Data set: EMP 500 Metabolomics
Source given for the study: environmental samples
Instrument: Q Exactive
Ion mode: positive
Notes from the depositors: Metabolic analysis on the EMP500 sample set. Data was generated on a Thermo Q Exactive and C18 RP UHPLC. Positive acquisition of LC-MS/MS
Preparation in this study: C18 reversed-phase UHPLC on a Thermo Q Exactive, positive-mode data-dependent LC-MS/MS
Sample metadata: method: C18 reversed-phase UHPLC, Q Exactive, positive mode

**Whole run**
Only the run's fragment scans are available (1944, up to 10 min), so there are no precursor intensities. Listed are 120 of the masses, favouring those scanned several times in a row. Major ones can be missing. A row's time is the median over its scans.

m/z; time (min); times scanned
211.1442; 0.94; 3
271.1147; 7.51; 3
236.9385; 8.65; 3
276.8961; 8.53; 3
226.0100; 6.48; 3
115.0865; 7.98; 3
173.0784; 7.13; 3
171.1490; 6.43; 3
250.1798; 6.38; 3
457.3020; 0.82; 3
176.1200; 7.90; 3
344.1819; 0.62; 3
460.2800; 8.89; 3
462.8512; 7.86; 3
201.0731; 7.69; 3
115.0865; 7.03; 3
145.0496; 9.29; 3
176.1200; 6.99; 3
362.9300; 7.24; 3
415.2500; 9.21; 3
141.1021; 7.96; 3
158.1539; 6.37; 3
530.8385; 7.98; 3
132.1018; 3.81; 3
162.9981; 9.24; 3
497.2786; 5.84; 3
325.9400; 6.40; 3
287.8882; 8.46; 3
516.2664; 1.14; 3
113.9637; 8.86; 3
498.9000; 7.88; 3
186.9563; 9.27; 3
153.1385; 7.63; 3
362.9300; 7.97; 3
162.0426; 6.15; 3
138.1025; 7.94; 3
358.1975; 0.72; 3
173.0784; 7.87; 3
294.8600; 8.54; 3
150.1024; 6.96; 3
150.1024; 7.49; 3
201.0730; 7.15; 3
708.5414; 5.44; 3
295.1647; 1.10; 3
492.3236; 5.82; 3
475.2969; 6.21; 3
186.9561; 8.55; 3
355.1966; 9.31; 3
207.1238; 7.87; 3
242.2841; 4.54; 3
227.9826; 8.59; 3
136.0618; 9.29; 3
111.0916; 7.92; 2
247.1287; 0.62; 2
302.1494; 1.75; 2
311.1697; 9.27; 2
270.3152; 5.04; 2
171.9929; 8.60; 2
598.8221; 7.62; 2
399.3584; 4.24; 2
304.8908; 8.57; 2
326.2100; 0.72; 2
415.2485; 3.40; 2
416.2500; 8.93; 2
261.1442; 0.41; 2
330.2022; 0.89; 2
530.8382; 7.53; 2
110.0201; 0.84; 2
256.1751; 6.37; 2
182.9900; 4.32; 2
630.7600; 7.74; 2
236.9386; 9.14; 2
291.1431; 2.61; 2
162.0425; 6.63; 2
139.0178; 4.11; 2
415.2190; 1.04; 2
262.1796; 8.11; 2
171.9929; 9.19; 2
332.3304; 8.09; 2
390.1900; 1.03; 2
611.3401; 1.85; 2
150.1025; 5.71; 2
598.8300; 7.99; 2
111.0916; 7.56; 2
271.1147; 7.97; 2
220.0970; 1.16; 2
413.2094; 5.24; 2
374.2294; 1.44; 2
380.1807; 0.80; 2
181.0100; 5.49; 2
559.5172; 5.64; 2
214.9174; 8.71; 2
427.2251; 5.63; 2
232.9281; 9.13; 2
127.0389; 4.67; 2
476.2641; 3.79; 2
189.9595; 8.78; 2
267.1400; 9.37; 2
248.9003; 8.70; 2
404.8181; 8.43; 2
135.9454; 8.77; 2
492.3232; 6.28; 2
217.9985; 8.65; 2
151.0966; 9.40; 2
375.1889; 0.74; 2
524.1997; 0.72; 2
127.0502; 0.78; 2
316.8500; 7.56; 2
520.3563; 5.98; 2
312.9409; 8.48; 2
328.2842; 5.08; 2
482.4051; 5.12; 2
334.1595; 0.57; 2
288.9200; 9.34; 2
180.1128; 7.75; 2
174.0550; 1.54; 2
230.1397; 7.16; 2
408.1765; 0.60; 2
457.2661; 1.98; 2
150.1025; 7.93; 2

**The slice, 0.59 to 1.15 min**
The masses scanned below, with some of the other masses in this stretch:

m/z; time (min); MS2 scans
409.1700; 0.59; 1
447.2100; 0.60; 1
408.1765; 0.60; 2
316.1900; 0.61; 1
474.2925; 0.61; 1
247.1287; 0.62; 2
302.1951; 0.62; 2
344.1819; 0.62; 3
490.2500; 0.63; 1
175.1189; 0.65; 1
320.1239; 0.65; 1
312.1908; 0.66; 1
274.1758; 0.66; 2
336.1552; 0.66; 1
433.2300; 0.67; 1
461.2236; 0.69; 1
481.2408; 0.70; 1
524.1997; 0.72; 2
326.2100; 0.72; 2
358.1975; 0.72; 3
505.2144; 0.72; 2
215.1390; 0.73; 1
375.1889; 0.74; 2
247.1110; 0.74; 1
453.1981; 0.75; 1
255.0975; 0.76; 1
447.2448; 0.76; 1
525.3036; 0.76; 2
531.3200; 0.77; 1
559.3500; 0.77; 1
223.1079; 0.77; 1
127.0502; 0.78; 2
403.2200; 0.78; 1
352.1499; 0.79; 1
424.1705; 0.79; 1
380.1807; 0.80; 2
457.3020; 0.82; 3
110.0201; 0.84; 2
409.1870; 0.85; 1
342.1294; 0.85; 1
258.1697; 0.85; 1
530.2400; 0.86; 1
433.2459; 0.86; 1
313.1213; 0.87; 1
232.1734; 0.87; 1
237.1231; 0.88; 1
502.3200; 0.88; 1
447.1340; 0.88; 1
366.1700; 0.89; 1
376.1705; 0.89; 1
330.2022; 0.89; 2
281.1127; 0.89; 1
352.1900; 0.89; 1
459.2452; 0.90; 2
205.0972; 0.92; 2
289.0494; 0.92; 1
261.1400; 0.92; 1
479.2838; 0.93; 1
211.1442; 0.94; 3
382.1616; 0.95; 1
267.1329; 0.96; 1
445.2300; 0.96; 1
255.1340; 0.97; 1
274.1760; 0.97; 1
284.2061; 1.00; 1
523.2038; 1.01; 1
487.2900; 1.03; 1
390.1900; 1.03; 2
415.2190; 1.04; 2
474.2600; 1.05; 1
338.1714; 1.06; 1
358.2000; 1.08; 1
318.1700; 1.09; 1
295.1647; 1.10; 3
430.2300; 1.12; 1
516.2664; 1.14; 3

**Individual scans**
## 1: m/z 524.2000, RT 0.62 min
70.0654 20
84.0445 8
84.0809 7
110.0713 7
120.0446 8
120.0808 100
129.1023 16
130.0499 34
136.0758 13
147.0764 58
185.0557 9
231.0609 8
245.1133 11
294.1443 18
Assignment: C22H30N5O10+; most likely C22H29N5O10 as [M+H]+. No structure assigned. (p = 0.98). Class: Polypeptides.
Structure candidates for C22H29N5O10 [M+H]+, most likely first:
NC(=O)CCC(NC(=O)C(Cc1ccccc1)NC(=O)C(CC(=O)O)NC(=O)C(N)CC(=O)O)C(=O)O (in silico) (0.17)
Asp-Phe-Asp-Gln, NC(=O)CCC(NC(=O)C(CC(=O)O)NC(=O)C(Cc1ccccc1)NC(=O)C(N)CC(=O)O)C(=O)O (0.11)
not listed (0.72)
Peak assignments:
m/z 70.0654 C4H8N+
m/z 84.0445 C4H6NO+
m/z 84.0809 C5H10N+
m/z 110.0713 C5H8N3+
m/z 120.0446 C7H6NO+
m/z 120.0808 C8H10N+
m/z 129.1023 C6H13N2O+
m/z 130.0499 C5H8NO3+
m/z 136.0758 C8H10NO+
m/z 147.0764 C5H11N2O3+
m/z 185.0557 C7H9N2O4+
m/z 231.0609 C8H11N2O6+
m/z 245.1133 C10H17N2O5+
m/z 294.1443 C14H20N3O4+

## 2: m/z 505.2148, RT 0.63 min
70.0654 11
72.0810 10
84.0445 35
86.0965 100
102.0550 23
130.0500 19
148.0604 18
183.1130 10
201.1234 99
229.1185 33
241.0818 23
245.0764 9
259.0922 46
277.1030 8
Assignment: C20H33N4O11+; most likely C20H32N4O11 as [M+H]+. No structure assigned. (p = 0.97). Class: Polypeptides.
Structure candidates for C20H32N4O11 [M+H]+, most likely first:
CCC(C)C(N)C(=O)NC(CC(=O)O)C(=O)NC(CCC(=O)O)C(=O)NC(CCC(=O)O)C(=O)O (in silico) (0.15)
not listed (0.85)
Peak assignments:
m/z 70.0654 C4H8N+
m/z 72.0810 C4H10N+
m/z 84.0445 C4H6NO+
m/z 86.0965 C5H12N+
m/z 102.0550 C4H8NO2+
m/z 130.0500 C5H8NO3+
m/z 148.0604 C5H10NO4+
m/z 183.1130 C9H15N2O2+
m/z 201.1234 C9H17N2O3+
m/z 229.1185 C10H17N2O4+
m/z 241.0818 C10H13N2O5+
m/z 245.0764 C9H13N2O6+
m/z 259.0922 C10H15N2O6+
m/z 277.1030 C10H17N2O7+

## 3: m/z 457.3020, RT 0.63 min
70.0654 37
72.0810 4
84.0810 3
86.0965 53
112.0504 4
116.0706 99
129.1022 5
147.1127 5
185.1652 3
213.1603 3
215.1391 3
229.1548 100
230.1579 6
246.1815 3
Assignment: Composition C22H41N4O6+; not identified further. (p = 0.99). Class: Carboxylic acids and derivatives.
Peak assignments:
m/z 70.0654 C4H8N+
m/z 72.0810 C4H10N+
m/z 86.0965 C5H12N+
m/z 116.0706 C5H10NO2+
m/z 129.1022 C6H13N2O+
m/z 147.1127 C6H15N2O2+
m/z 229.1548 C11H21N2O3+

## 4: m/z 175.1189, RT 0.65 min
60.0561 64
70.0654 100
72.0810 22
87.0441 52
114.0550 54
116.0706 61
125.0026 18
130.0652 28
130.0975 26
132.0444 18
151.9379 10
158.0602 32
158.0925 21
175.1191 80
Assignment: C6H15N4O2+; most likely C6H14N4O2 as [M+H]+. No structure assigned. (p = 0.97).
Structure candidates for C6H14N4O2 [M+H]+, most likely first:
Arginine, NC(N)=NCCCC(N)C(=O)O (0.25)
not listed (0.75)
Peak assignments:
m/z 70.0654 C4H8N+
m/z 72.0810 C4H10N+
m/z 87.0441 C4H7O2+
m/z 114.0550 C5H8NO2+
m/z 116.0706 C5H10NO2+
m/z 130.0975 C5H12N3O+
m/z 158.0925 C6H12N3O2+
m/z 175.1191 precursor

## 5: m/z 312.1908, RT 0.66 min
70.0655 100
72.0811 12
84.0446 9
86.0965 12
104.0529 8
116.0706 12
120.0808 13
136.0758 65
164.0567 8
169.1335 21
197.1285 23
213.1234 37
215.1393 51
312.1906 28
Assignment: Likely Val-pro-pro, CC(C)C(N)C(=O)N1CCCC1C(=O)N1CCCC1C(=O)O or a close isomer (C15H25N3O4, [M+H]+). (p = 0.71). Class: Polypeptides.
Peak assignments:
m/z 70.0655 C4H8N+
m/z 72.0811 C4H10N+
m/z 84.0446 C4H6NO+
m/z 86.0965 C5H12N+
m/z 116.0706 C5H10NO2+
m/z 120.0808 C8H10N+
m/z 136.0758 C8H10NO+
m/z 169.1335 C9H17N2O+
m/z 197.1285 C10H17N2O2+
m/z 213.1234 C10H17N2O3+
m/z 215.1393 C10H19N2O3+
m/z 312.1906 precursor

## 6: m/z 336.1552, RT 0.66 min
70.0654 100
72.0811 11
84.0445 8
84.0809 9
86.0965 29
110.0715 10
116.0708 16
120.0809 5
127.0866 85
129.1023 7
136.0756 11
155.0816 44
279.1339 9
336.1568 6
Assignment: C16H22N3O5+; most likely C16H21N3O5 as [M+H]+. No structure assigned. (p = 0.97).
Structure candidates for C16H21N3O5 [M+H]+, most likely first:
Gly-Pro-Tyr, NCC(=O)N1CCCC1C(=O)NC(Cc1ccc(O)cc1)C(=O)O (0.35)
not listed (0.65)
Peak assignments:
m/z 70.0654 C4H8N+
m/z 72.0811 C4H10N+
m/z 84.0445 C4H6NO+
m/z 84.0809 C5H10N+
m/z 86.0965 C5H12N+
m/z 110.0715 C5H8N3+
m/z 116.0708 C5H10NO2+
m/z 120.0809 C8H10N+
m/z 127.0866 C6H11N2O+
m/z 129.1023 C6H13N2O+
m/z 136.0756 C8H10NO+
m/z 155.0816 C7H11N2O2+
m/z 279.1339 C14H19N2O4+
m/z 336.1568 precursor

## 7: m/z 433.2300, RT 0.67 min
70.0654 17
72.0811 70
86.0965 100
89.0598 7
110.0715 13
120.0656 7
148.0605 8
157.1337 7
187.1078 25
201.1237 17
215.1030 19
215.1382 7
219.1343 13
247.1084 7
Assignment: C18H33N4O8+; most likely C18H32N4O8 as [M+H]+. No structure assigned. (p = 0.94). Class: Polypeptides.
Structure candidates for C18H32N4O8 [M+H]+, most likely first:
CCC(C)C(NC(=O)C(NC(=O)C(N)CC(=O)O)C(C)C)C(=O)NC(CO)C(=O)O (in silico) (0.06)
CC(C)CC(NC(=O)C(NC(=O)C(N)CC(=O)O)C(C)C)C(=O)NC(CO)C(=O)O (in silico) (0.04)
not listed (0.90)
Peak assignments:
m/z 70.0654 C4H8N+
m/z 72.0811 C4H10N+
m/z 86.0965 C5H12N+
m/z 89.0598 C4H9O2+
m/z 110.0715 C5H8N3+
m/z 120.0656 C4H10NO3+
m/z 148.0605 C5H10NO4+
m/z 157.1337 C8H17N2O+
m/z 187.1078 C8H15N2O3+
m/z 201.1237 C9H17N2O3+
m/z 215.1030 C9H15N2O4+
m/z 215.1382 C10H19N2O3+
m/z 219.1343 C9H19N2O4+

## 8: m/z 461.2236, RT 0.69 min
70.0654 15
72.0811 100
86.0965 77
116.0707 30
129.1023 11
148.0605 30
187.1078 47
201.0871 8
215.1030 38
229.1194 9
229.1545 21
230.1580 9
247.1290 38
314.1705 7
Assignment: C19H33N4O9+; most likely C19H32N4O9 as [M+H]+. No structure assigned. (p = 0.94).
Peak assignments:
m/z 70.0654 C4H8N+
m/z 72.0811 C4H10N+
m/z 86.0965 C5H12N+
m/z 116.0707 C5H10NO2+
m/z 129.1023 C6H13N2O+
m/z 148.0605 C5H10NO4+
m/z 187.1078 C8H15N2O3+
m/z 201.0871 C8H13N2O4+
m/z 215.1030 C9H15N2O4+
m/z 229.1194 C10H17N2O4+
m/z 229.1545 C11H21N2O3+
m/z 247.1290 C10H19N2O5+
m/z 314.1705 C14H24N3O5+

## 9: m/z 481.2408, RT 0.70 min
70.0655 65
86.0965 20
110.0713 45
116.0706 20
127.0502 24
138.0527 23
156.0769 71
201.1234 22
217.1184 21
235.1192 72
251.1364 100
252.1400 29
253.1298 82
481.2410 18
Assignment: Composition C21H33N6O7+; not identified further. (p = 1.00). Class: Polypeptides.
Peak assignments:
m/z 70.0655 C4H8N+
m/z 86.0965 C5H12N+
m/z 110.0713 C5H8N3+
m/z 116.0706 C5H10NO2+
m/z 127.0502 C5H7N2O2+
m/z 156.0769 C6H10N3O2+
m/z 201.1234 C9H17N2O3+
m/z 217.1184 C9H17N2O4+
m/z 235.1192 C11H15N4O2+
m/z 253.1298 C11H17N4O3+
m/z 481.2410 precursor

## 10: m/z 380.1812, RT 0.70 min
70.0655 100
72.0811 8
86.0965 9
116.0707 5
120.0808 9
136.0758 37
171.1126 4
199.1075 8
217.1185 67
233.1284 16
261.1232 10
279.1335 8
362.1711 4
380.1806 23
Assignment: C18H26N3O6+; most likely C18H25N3O6 as [M+H]+. No structure assigned. (p = 0.98).
Structure candidates for C18H25N3O6 [M+H]+, most likely first:
Tyr-Pro-Thr, CC(O)C(NC(=O)C1CCCN1C(=O)C(N)Cc1ccc(O)cc1)C(=O)O (0.49)
Thr-Pro-Tyr, CC(O)C(N)C(=O)N1CCCC1C(=O)NC(Cc1ccc(O)cc1)C(=O)O (0.04)
not listed (0.47)
Peak assignments:
m/z 70.0655 C4H8N+
m/z 72.0811 C4H10N+
m/z 86.0965 C5H12N+
m/z 116.0707 C5H10NO2+
m/z 120.0808 C8H10N+
m/z 136.0758 C8H10NO+
m/z 171.1126 C8H15N2O2+
m/z 199.1075 C9H15N2O3+
m/z 217.1185 C9H17N2O4+
m/z 233.1284 C13H17N2O2+
m/z 261.1232 C14H17N2O3+
m/z 279.1335 C14H19N2O4+
m/z 362.1711 C18H24N3O5+
m/z 380.1806 precursor

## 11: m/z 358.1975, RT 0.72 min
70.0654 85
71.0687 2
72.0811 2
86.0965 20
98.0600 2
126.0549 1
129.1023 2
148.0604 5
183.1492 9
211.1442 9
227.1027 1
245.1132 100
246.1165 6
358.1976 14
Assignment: [M+H]+ of C16H27N3O6; a weak lead is Ile-Pro-Glu, CCC(C)C(N)C(=O)N1CCCC1C(=O)NC(CCC(=O)O)C(=O)O or something close to it. (p = 0.53).
Structure candidates for C16H27N3O6 [M+H]+, most likely first:
Ile-Pro-Glu, CCC(C)C(N)C(=O)N1CCCC1C(=O)NC(CCC(=O)O)C(=O)O (0.13)
Leu-Pro-Glu, CC(C)CC(N)C(=O)N1CCCC1C(=O)NC(CCC(=O)O)C(=O)O (0.10)
not listed (0.77)
Peak assignments:
m/z 70.0654 C4H8N+
m/z 86.0965 C5H12N+
m/z 148.0604 C5H10NO4+
m/z 183.1492 C10H19N2O+
m/z 211.1442 C11H19N2O2+
m/z 245.1132 C10H17N2O5+
m/z 358.1976 precursor

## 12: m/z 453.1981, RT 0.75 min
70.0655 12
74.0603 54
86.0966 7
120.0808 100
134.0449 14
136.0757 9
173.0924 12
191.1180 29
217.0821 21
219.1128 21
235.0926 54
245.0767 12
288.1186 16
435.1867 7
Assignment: C20H29N4O8+; most likely C20H28N4O8 as [M+H]+. No structure assigned. (p = 0.99).
Structure candidates for C20H28N4O8 [M+H]+, most likely first:
CC(NC(=O)C(N)Cc1ccccc1)C(=O)NC(C(=O)NC(CC(=O)O)C(=O)O)C(C)O (in silico) (0.24)
not listed (0.76)
Peak assignments:
m/z 70.0655 C4H8N+
m/z 74.0603 C3H8NO+
m/z 86.0966 C5H12N+
m/z 120.0808 C8H10N+
m/z 134.0449 C4H8NO4+
m/z 136.0757 C8H10NO+
m/z 173.0924 C7H13N2O3+
m/z 191.1180 C11H15N2O+
m/z 217.0821 C8H13N2O5+
m/z 219.1128 C12H15N2O2+
m/z 235.0926 C8H15N2O6+
m/z 245.0767 C9H13N2O6+
m/z 288.1186 C11H18N3O6+
m/z 435.1867 C20H27N4O7+

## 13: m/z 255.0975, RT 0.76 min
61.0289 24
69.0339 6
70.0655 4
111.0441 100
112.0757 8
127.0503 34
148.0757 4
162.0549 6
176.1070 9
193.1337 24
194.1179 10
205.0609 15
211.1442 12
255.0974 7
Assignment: Composition C11H15N2O5+; not identified further. (p = 1.00).
Peak assignments:
m/z 61.0289 C2H5O2+
m/z 69.0339 C4H5O+
m/z 70.0655 C4H8N+
m/z 111.0441 C6H7O2+
m/z 112.0757 C6H10NO+
m/z 127.0503 C5H7N2O2+
m/z 148.0757 C9H10NO+
m/z 162.0549 C9H8NO2+
m/z 205.0609 C10H9N2O3+
m/z 255.0974 precursor

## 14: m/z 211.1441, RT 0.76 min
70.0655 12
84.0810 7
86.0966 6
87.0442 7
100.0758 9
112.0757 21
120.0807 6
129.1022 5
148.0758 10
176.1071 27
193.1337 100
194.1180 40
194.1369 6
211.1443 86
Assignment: C11H19N2O2+; most likely C11H18N2O2 as [M+H]+. No structure assigned. (p = 0.94).
Peak assignments:
m/z 70.0655 C4H8N+
m/z 84.0810 C5H10N+
m/z 86.0966 C5H12N+
m/z 87.0442 C4H7O2+
m/z 100.0758 C5H10NO+
m/z 112.0757 C6H10NO+
m/z 120.0807 C8H10N+
m/z 129.1022 C6H13N2O+
m/z 148.0758 C9H10NO+
m/z 176.1071 C11H14NO+
m/z 193.1337 C11H17N2O+
m/z 194.1180 C11H16NO2+
m/z 211.1443 precursor

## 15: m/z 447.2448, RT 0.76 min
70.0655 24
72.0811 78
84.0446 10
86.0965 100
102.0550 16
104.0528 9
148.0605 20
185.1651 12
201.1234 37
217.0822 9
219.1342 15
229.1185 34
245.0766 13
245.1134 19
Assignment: C19H35N4O8+; most likely C19H34N4O8 as [M+H]+. No structure assigned. (p = 0.94). Class: Polypeptides.
Structure candidates for C19H34N4O8 [M+H]+, most likely first:
CCC(C)C(NC(=O)C(CCC(=O)O)NC(=O)C(N)C(C)C)C(=O)NC(CO)C(=O)O (in silico) (0.16)
not listed (0.84)
Peak assignments:
m/z 70.0655 C4H8N+
m/z 72.0811 C4H10N+
m/z 84.0446 C4H6NO+
m/z 86.0965 C5H12N+
m/z 102.0550 C4H8NO2+
m/z 148.0605 C5H10NO4+
m/z 185.1651 C10H21N2O+
m/z 201.1234 C9H17N2O3+
m/z 217.0822 C8H13N2O5+
m/z 219.1342 C9H19N2O4+
m/z 229.1185 C10H17N2O4+
m/z 245.0766 C9H13N2O6+
m/z 245.1134 C10H17N2O5+

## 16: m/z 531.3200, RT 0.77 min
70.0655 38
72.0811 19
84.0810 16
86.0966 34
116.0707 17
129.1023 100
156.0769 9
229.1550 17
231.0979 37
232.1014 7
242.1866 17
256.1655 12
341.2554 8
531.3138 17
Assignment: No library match. No formula scored well. Fragments with one fitting formula: 156.0769 C6H10N3O2+, 129.1023 C6H13N2O+, 116.0707 C5H10NO2+, 86.0966 C5H12N+, 84.0810 C5H10N+, 72.0811 C4H10N+, 70.0655 C4H8N+. Possible markers: 86.0966 (leucine or isoleucine immonium), 84.0810 (lysine or pipecolate immonium), 70.0655 (proline immonium).

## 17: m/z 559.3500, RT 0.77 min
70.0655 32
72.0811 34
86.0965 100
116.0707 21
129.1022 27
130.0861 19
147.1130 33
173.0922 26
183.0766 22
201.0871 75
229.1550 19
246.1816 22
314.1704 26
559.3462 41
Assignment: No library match. Tentative formulas, best first: C28H52N2O7P+, score 0.22. Fragments with one fitting formula: 173.0922 C7H13N2O3+, 147.1130 C6H15N2O2+, 129.1022 C6H13N2O+, 116.0707 C5H10NO2+, 86.0965 C5H12N+, 72.0811 C4H10N+, 70.0655 C4H8N+. Possible markers: 86.0965 (leucine or isoleucine immonium), 70.0655 (proline immonium).

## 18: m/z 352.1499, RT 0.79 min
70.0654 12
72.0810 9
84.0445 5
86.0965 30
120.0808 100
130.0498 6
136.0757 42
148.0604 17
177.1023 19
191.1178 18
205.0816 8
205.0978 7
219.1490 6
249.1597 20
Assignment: C16H22N3O6+; most likely C16H21N3O6 as [M+H]+. No structure assigned. (p = 0.99).
Structure candidates for C16H21N3O6 [M+H]+, most likely first:
Gly-Phe-Glu, NCC(=O)NC(Cc1ccccc1)C(=O)NC(CCC(=O)O)C(=O)O (0.06)
Phe-Gly-Glu, NC(Cc1ccccc1)C(=O)NCC(=O)NC(CCC(=O)O)C(=O)O (0.05)
not listed (0.89)
Peak assignments:
m/z 70.0654 C4H8N+
m/z 72.0810 C4H10N+
m/z 84.0445 C4H6NO+
m/z 86.0965 C5H12N+
m/z 120.0808 C8H10N+
m/z 130.0498 C5H8NO3+
m/z 136.0757 C8H10NO+
m/z 148.0604 C5H10NO4+
m/z 177.1023 C10H13N2O+
m/z 191.1178 C11H15N2O+
m/z 205.0816 C7H13N2O5+
m/z 205.0978 C11H13N2O2+
m/z 219.1490 C13H19N2O+
m/z 249.1597 C14H21N2O2+

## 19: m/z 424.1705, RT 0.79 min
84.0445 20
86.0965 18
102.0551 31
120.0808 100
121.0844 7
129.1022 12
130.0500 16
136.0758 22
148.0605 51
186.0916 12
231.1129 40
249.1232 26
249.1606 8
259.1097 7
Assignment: [M+H]+ of C19H25N3O8; a weak lead is Phe-Glu-Glu, NC(Cc1ccccc1)C(=O)NC(CCC(=O)O)C(=O)NC(CCC(=O)O)C(=O)O or something close to it. (p = 0.52).
Structure candidates for C19H25N3O8 [M+H]+, most likely first:
Phe-Glu-Glu, NC(Cc1ccccc1)C(=O)NC(CCC(=O)O)C(=O)NC(CCC(=O)O)C(=O)O (0.39)
Glu-Phe-Glu, NC(CCC(=O)O)C(=O)NC(Cc1ccccc1)C(=O)NC(CCC(=O)O)C(=O)O (0.09)
not listed (0.52)
Peak assignments:
m/z 84.0445 C4H6NO+
m/z 86.0965 C5H12N+
m/z 102.0551 C4H8NO2+
m/z 120.0808 C8H10N+
m/z 129.1022 C6H13N2O+
m/z 130.0500 C5H8NO3+
m/z 136.0758 C8H10NO+
m/z 148.0605 C5H10NO4+
m/z 186.0916 C12H12NO+
m/z 231.1129 C13H15N2O2+
m/z 249.1232 C13H17N2O3+
m/z 249.1606 C14H21N2O2+

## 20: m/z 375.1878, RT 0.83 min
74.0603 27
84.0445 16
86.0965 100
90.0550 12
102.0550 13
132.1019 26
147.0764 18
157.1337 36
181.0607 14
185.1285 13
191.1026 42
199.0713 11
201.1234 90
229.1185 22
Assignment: C15H27N4O7+; most likely C15H26N4O7 as [M+H]+. No structure assigned. (p = 0.92).
Peak assignments:
m/z 74.0603 C3H8NO+
m/z 84.0445 C4H6NO+
m/z 86.0965 C5H12N+
m/z 90.0550 C3H8NO2+
m/z 102.0550 C4H8NO2+
m/z 132.1019 C6H14NO2+
m/z 147.0764 C5H11N2O3+
m/z 157.1337 C8H17N2O+
m/z 181.0607 C8H9N2O3+
m/z 185.1285 C9H17N2O2+
m/z 191.1026 C7H15N2O4+
m/z 199.0713 C8H11N2O4+
m/z 201.1234 C9H17N2O3+
m/z 229.1185 C10H17N2O4+

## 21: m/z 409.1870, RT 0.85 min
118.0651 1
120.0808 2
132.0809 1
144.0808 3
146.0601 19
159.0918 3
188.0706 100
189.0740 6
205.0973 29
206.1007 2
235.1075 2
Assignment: Composition C22H25N4O4+; not identified further. (p = 0.99). Class: Indoles and derivatives.
Peak assignments:
m/z 146.0601 C9H8NO+
m/z 188.0706 C11H10NO2+
m/z 205.0973 C11H13N2O2+

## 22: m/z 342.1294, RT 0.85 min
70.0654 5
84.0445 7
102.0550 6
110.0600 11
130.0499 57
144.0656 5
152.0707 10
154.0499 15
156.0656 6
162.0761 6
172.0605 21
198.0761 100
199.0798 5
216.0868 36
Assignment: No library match. Tentative formulas, best first: C14H20N3O7+, score 0.69. Top candidate: [M+H]+ of C14H19N3O7. If C14H20N3O7+: assigned product ions: 216.0868 C9H14NO5+, 198.0761 C9H12NO4+, 172.0605 C7H10NO4+, 162.0761 C6H12NO4+, 156.0656 C7H10NO3+, 154.0499 C7H8NO3+, 152.0707 C8H10NO2+, 144.0656 C6H10NO3+, 130.0499 C5H8NO3+, 110.0600 C6H8NO+, 102.0550 C4H8NO2+, 84.0445 C4H6NO+, 70.0654 C4H8N+.

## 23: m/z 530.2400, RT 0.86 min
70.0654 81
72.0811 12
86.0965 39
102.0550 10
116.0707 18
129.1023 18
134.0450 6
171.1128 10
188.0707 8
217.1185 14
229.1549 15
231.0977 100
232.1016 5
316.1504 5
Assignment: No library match. No formula scored well. Fragments with one fitting formula: 129.1023 C6H13N2O+, 116.0707 C5H10NO2+, 102.0550 C4H8NO2+, 86.0965 C5H12N+, 72.0811 C4H10N+, 70.0654 C4H8N+. Possible markers: 86.0965 (leucine or isoleucine immonium), 70.0654 (proline immonium).

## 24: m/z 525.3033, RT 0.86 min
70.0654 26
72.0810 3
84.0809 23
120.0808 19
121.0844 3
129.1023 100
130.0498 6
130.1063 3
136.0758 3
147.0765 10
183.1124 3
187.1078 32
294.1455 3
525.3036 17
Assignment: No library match. Tentative formulas, best first: C24H41N6O7+, score 0.12. Fragments with one fitting formula: 147.0765 C5H11N2O3+, 130.0498 C5H8NO3+, 129.1023 C6H13N2O+, 120.0808 C8H10N+, 84.0809 C5H10N+, 70.0654 C4H8N+. Possible markers: 120.0808 (phenylalanine immonium), 84.0809 (lysine or pipecolate immonium), 70.0654 (proline immonium).

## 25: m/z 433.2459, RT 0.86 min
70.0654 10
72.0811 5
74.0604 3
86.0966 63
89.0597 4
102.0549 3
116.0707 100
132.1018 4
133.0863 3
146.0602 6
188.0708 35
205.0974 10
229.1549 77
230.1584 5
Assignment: Best ion formula, uncertain: C22H33N4O5+. This spectrum alone may not be enough to confirm it. (p = 0.58).
Peak assignments:
m/z 70.0654 C4H8N+
m/z 72.0811 C4H10N+
m/z 86.0966 C5H12N+
m/z 116.0707 C5H10NO2+
m/z 146.0602 C9H8NO+
m/z 188.0708 C11H10NO2+
m/z 205.0974 C11H13N2O2+
m/z 229.1549 C11H21N2O3+

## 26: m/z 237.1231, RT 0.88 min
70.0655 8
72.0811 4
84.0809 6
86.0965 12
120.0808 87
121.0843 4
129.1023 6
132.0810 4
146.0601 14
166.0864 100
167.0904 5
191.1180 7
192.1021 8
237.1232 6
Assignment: Composition C12H17N2O3+; not identified further. (p = 1.00). Class: Carboxylic acids and derivatives.
Peak assignments:
m/z 70.0655 C4H8N+
m/z 84.0809 C5H10N+
m/z 86.0965 C5H12N+
m/z 120.0808 C8H10N+
m/z 129.1023 C6H13N2O+
m/z 146.0601 C9H8NO+
m/z 166.0864 C9H12NO2+
m/z 191.1180 C11H15N2O+
m/z 192.1021 C11H14NO2+
m/z 237.1232 precursor

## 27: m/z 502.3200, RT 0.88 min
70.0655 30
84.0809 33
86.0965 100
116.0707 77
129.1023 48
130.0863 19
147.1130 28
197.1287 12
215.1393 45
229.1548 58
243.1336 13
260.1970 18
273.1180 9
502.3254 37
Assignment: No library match. No formula scored well. Fragments with one fitting formula: 147.1130 C6H15N2O2+, 130.0863 C6H12NO2+, 129.1023 C6H13N2O+, 116.0707 C5H10NO2+, 86.0965 C5H12N+, 84.0809 C5H10N+, 70.0655 C4H8N+. Possible markers: 86.0965 (leucine or isoleucine immonium), 84.0809 (lysine or pipecolate immonium), 70.0655 (proline immonium).

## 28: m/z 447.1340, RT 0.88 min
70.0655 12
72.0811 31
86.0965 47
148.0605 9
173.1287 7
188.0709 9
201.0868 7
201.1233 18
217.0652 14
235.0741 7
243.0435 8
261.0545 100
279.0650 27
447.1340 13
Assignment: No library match. Tentative formulas, best first: C28H19N2O4+, score 0.72; C20H23N4O6S+, score 0.27. Top candidate: [M+H]+ of C28H18N2O4. If C28H19N2O4+: fragment formulas: 279.0650 C17H11O4+, 261.0545 C17H9O3+, 217.0652 C16H9O+, 188.0709 C11H10NO2+.

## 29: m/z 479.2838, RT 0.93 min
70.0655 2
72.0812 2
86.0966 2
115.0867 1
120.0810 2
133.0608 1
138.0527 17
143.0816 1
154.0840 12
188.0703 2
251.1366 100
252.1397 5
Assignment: Composition C22H40N4NaO6+; not identified further. (p = 0.97). Class: Carboxylic acids and derivatives.
Peak assignments:
m/z 138.0527 C5H9NNaO2+
m/z 154.0840 C6H13NNaO2+
m/z 251.1366 C11H20N2NaO3+

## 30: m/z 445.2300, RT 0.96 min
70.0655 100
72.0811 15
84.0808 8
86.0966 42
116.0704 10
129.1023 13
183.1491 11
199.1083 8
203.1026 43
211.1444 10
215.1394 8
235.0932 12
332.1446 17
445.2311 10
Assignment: [M+H]+ of C19H32N4O8; a weak lead is CCC(C)C(NC(=O)C1CCCN1C(=O)C(N)CO)C(=O)NC(CCC(=O)O)C(=O)O or something close to it. (p = 0.51).
Peak assignments:
m/z 70.0655 C4H8N+
m/z 72.0811 C4H10N+
m/z 84.0808 C5H10N+
m/z 86.0966 C5H12N+
m/z 116.0704 C5H10NO2+
m/z 129.1023 C6H13N2O+
m/z 183.1491 C10H19N2O+
m/z 199.1083 C9H15N2O3+
m/z 203.1026 C8H15N2O4+
m/z 211.1444 C11H19N2O2+
m/z 215.1394 C10H19N2O3+
m/z 235.0932 C8H15N2O6+
m/z 332.1446 C13H22N3O7+
m/z 445.2311 precursor

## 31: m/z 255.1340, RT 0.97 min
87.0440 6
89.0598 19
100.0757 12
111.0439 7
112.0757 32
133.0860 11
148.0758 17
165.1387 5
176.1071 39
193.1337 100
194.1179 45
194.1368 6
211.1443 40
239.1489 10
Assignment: C12H19N2O4+; most likely C12H18N2O4 as [M+H]+. No structure assigned. (p = 0.81).
Peak assignments:
m/z 87.0440 C4H7O2+
m/z 89.0598 C4H9O2+
m/z 100.0757 C5H10NO+
m/z 111.0439 C6H7O2+
m/z 112.0757 C6H10NO+
m/z 133.0860 C6H13O3+
m/z 148.0758 C9H10NO+
m/z 165.1387 C10H17N2+
m/z 176.1071 C11H14NO+
m/z 193.1337 C11H17N2O+
m/z 194.1179 C11H16NO2+
m/z 211.1443 C11H19N2O2+

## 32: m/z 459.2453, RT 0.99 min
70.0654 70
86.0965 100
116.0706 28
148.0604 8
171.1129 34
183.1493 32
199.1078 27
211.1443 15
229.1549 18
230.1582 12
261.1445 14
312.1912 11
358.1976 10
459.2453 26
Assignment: C20H35N4O8+; most likely C20H34N4O8 as [M+H]+. No structure assigned. (p = 0.99). Class: Polypeptides.
Peak assignments:
m/z 70.0654 C4H8N+
m/z 86.0965 C5H12N+
m/z 116.0706 C5H10NO2+
m/z 148.0604 C5H10NO4+
m/z 171.1129 C8H15N2O2+
m/z 183.1493 C10H19N2O+
m/z 199.1078 C9H15N2O3+
m/z 211.1443 C11H19N2O2+
m/z 229.1549 C11H21N2O3+
m/z 261.1445 C11H21N2O5+
m/z 312.1912 C15H26N3O4+
m/z 358.1976 C16H28N3O6+
m/z 459.2453 precursor

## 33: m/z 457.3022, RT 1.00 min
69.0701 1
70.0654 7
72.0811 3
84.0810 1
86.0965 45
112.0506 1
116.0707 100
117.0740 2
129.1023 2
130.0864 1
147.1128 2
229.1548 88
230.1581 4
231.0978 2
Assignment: Composition C22H41N4O6+; not identified further. (p = 0.99). Class: Carboxylic acids and derivatives.
Peak assignments:
m/z 70.0654 C4H8N+
m/z 86.0965 C5H12N+
m/z 116.0707 C5H10NO2+
m/z 229.1548 C11H21N2O3+

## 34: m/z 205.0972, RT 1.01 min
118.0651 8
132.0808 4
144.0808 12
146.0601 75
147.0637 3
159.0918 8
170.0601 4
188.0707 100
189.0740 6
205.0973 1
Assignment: C11H12N2O2, seen as [M+H]+. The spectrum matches Tryptophan, NC(Cc1c[nH]c2ccccc12)C(=O)O (MSI level 2). The isomer O=C(O)CNCc1c[nH]c2ccccc12 fits about as well. Class: Indoles and derivatives.
Peak assignments:
m/z 118.0651 C8H8N+
m/z 132.0808 C9H10N+
m/z 144.0808 C10H10N+
m/z 146.0601 C9H8NO+
m/z 159.0918 C10H11N2+
m/z 170.0601 C11H8NO+
m/z 188.0707 C11H10NO2+
m/z 205.0973 precursor

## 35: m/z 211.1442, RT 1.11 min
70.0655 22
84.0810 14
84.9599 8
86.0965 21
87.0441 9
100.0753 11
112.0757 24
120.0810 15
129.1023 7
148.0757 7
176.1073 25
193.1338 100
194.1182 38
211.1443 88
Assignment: Composition C11H19N2O2+; not identified further. (p = 1.00).
Peak assignments:
m/z 70.0655 C4H8N+
m/z 84.0810 C5H10N+
m/z 86.0965 C5H12N+
m/z 87.0441 C4H7O2+
m/z 100.0753 C5H10NO+
m/z 112.0757 C6H10NO+
m/z 120.0810 C8H10N+
m/z 129.1023 C6H13N2O+
m/z 148.0757 C9H10NO+
m/z 176.1073 C11H14NO+
m/z 193.1338 C11H17N2O+
m/z 194.1182 C11H16NO2+
m/z 211.1443 precursor

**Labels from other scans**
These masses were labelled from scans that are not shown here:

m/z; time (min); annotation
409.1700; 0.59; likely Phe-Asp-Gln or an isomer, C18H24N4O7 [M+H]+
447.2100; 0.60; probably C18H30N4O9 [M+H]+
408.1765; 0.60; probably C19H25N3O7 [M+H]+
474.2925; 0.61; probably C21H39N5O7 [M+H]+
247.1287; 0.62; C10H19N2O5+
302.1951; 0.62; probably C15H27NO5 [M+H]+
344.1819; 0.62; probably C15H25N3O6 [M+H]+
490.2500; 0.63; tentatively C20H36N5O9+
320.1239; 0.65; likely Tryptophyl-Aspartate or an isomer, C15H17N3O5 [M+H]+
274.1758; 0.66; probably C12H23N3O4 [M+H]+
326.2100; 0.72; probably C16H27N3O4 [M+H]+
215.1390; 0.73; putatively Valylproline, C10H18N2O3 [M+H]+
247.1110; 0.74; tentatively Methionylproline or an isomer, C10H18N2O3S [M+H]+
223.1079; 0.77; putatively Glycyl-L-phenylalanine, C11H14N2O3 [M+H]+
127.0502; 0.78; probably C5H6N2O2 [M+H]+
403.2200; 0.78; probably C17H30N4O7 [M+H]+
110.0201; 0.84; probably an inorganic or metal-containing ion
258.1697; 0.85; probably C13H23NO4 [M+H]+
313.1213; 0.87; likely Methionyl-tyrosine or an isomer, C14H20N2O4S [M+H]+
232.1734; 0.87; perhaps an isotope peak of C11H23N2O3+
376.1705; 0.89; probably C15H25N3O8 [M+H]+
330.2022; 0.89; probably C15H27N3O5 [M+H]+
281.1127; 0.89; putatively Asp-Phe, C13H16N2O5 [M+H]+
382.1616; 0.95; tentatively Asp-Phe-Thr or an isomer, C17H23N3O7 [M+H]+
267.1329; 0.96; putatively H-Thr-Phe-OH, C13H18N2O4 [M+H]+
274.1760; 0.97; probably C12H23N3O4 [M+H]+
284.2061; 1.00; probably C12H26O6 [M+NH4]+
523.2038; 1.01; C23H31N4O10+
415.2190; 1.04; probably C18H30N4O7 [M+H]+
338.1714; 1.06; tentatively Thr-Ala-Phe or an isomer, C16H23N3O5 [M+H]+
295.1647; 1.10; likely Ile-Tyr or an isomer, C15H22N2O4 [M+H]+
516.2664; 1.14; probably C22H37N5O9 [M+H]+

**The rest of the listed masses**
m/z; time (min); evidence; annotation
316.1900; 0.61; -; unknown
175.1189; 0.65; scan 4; probably C6H14N4O2 [M+H]+
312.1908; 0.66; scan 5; likely Val-pro-pro or an isomer, C15H25N3O4 [M+H]+
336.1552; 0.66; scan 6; probably C16H21N3O5 [M+H]+
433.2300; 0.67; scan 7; probably C18H32N4O8 [M+H]+
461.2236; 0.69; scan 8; probably C19H32N4O9 [M+H]+
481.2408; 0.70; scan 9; C21H33N6O7+
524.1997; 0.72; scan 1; probably C22H29N5O10 [M+H]+
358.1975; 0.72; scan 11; tentatively Ile-Pro-Glu or an isomer, C16H27N3O6 [M+H]+
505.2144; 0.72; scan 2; probably C20H32N4O11 [M+H]+
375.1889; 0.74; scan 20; probably C15H26N4O7 [M+H]+
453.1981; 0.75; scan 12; probably C20H28N4O8 [M+H]+
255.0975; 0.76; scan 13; C11H15N2O5+
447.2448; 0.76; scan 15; probably C19H34N4O8 [M+H]+
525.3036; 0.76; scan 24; unknown
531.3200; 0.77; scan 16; unknown
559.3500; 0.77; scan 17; unknown
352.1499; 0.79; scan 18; probably C16H21N3O6 [M+H]+
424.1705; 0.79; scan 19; tentatively Phe-Glu-Glu or an isomer, C19H25N3O8 [M+H]+
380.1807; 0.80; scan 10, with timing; probably C18H25N3O6 [M+H]+, though it may just be [M+Na]+ of the molecule that gives 358.1975 (tentatively Ile-Pro-Glu or an isomer)
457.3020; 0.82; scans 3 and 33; C22H41N4O6+
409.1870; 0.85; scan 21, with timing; probably [2M+H]+ of the molecule that gives 205.0972 (putatively Tryptophan or an isomer)
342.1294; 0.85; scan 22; unknown
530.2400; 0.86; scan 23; unknown
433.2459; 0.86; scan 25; tentatively C22H33N4O5+
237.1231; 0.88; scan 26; C12H17N2O3+
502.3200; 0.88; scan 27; unknown
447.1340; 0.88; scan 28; unknown
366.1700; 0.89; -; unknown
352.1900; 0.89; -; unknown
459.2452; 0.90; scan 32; probably C20H34N4O8 [M+H]+
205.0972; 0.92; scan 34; putatively Tryptophan or an isomer, C11H12N2O2 [M+H]+
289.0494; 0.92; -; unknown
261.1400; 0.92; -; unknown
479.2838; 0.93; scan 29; C22H40N4NaO6+
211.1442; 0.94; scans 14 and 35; probably C11H18N2O2 [M+H]+
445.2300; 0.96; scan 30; tentatively CCC(C)C(NC(=O)C1CCCN1C(=O)C(N)CO)C(=O)NC(CCC(=O)O)C(=O)O or an isomer, C19H32N4O8 [M+H]+
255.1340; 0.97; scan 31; probably C12H18N2O4 [M+H]+
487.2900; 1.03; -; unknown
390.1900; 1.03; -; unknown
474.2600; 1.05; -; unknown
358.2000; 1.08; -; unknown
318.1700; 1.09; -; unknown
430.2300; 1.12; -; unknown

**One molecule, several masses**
- At 0.92 min, 2 masses probably come from one molecule, putatively Tryptophan or an isomer (C11H12N2O2): 205.0972 [M+H]+ and 409.1870 [2M+H]+.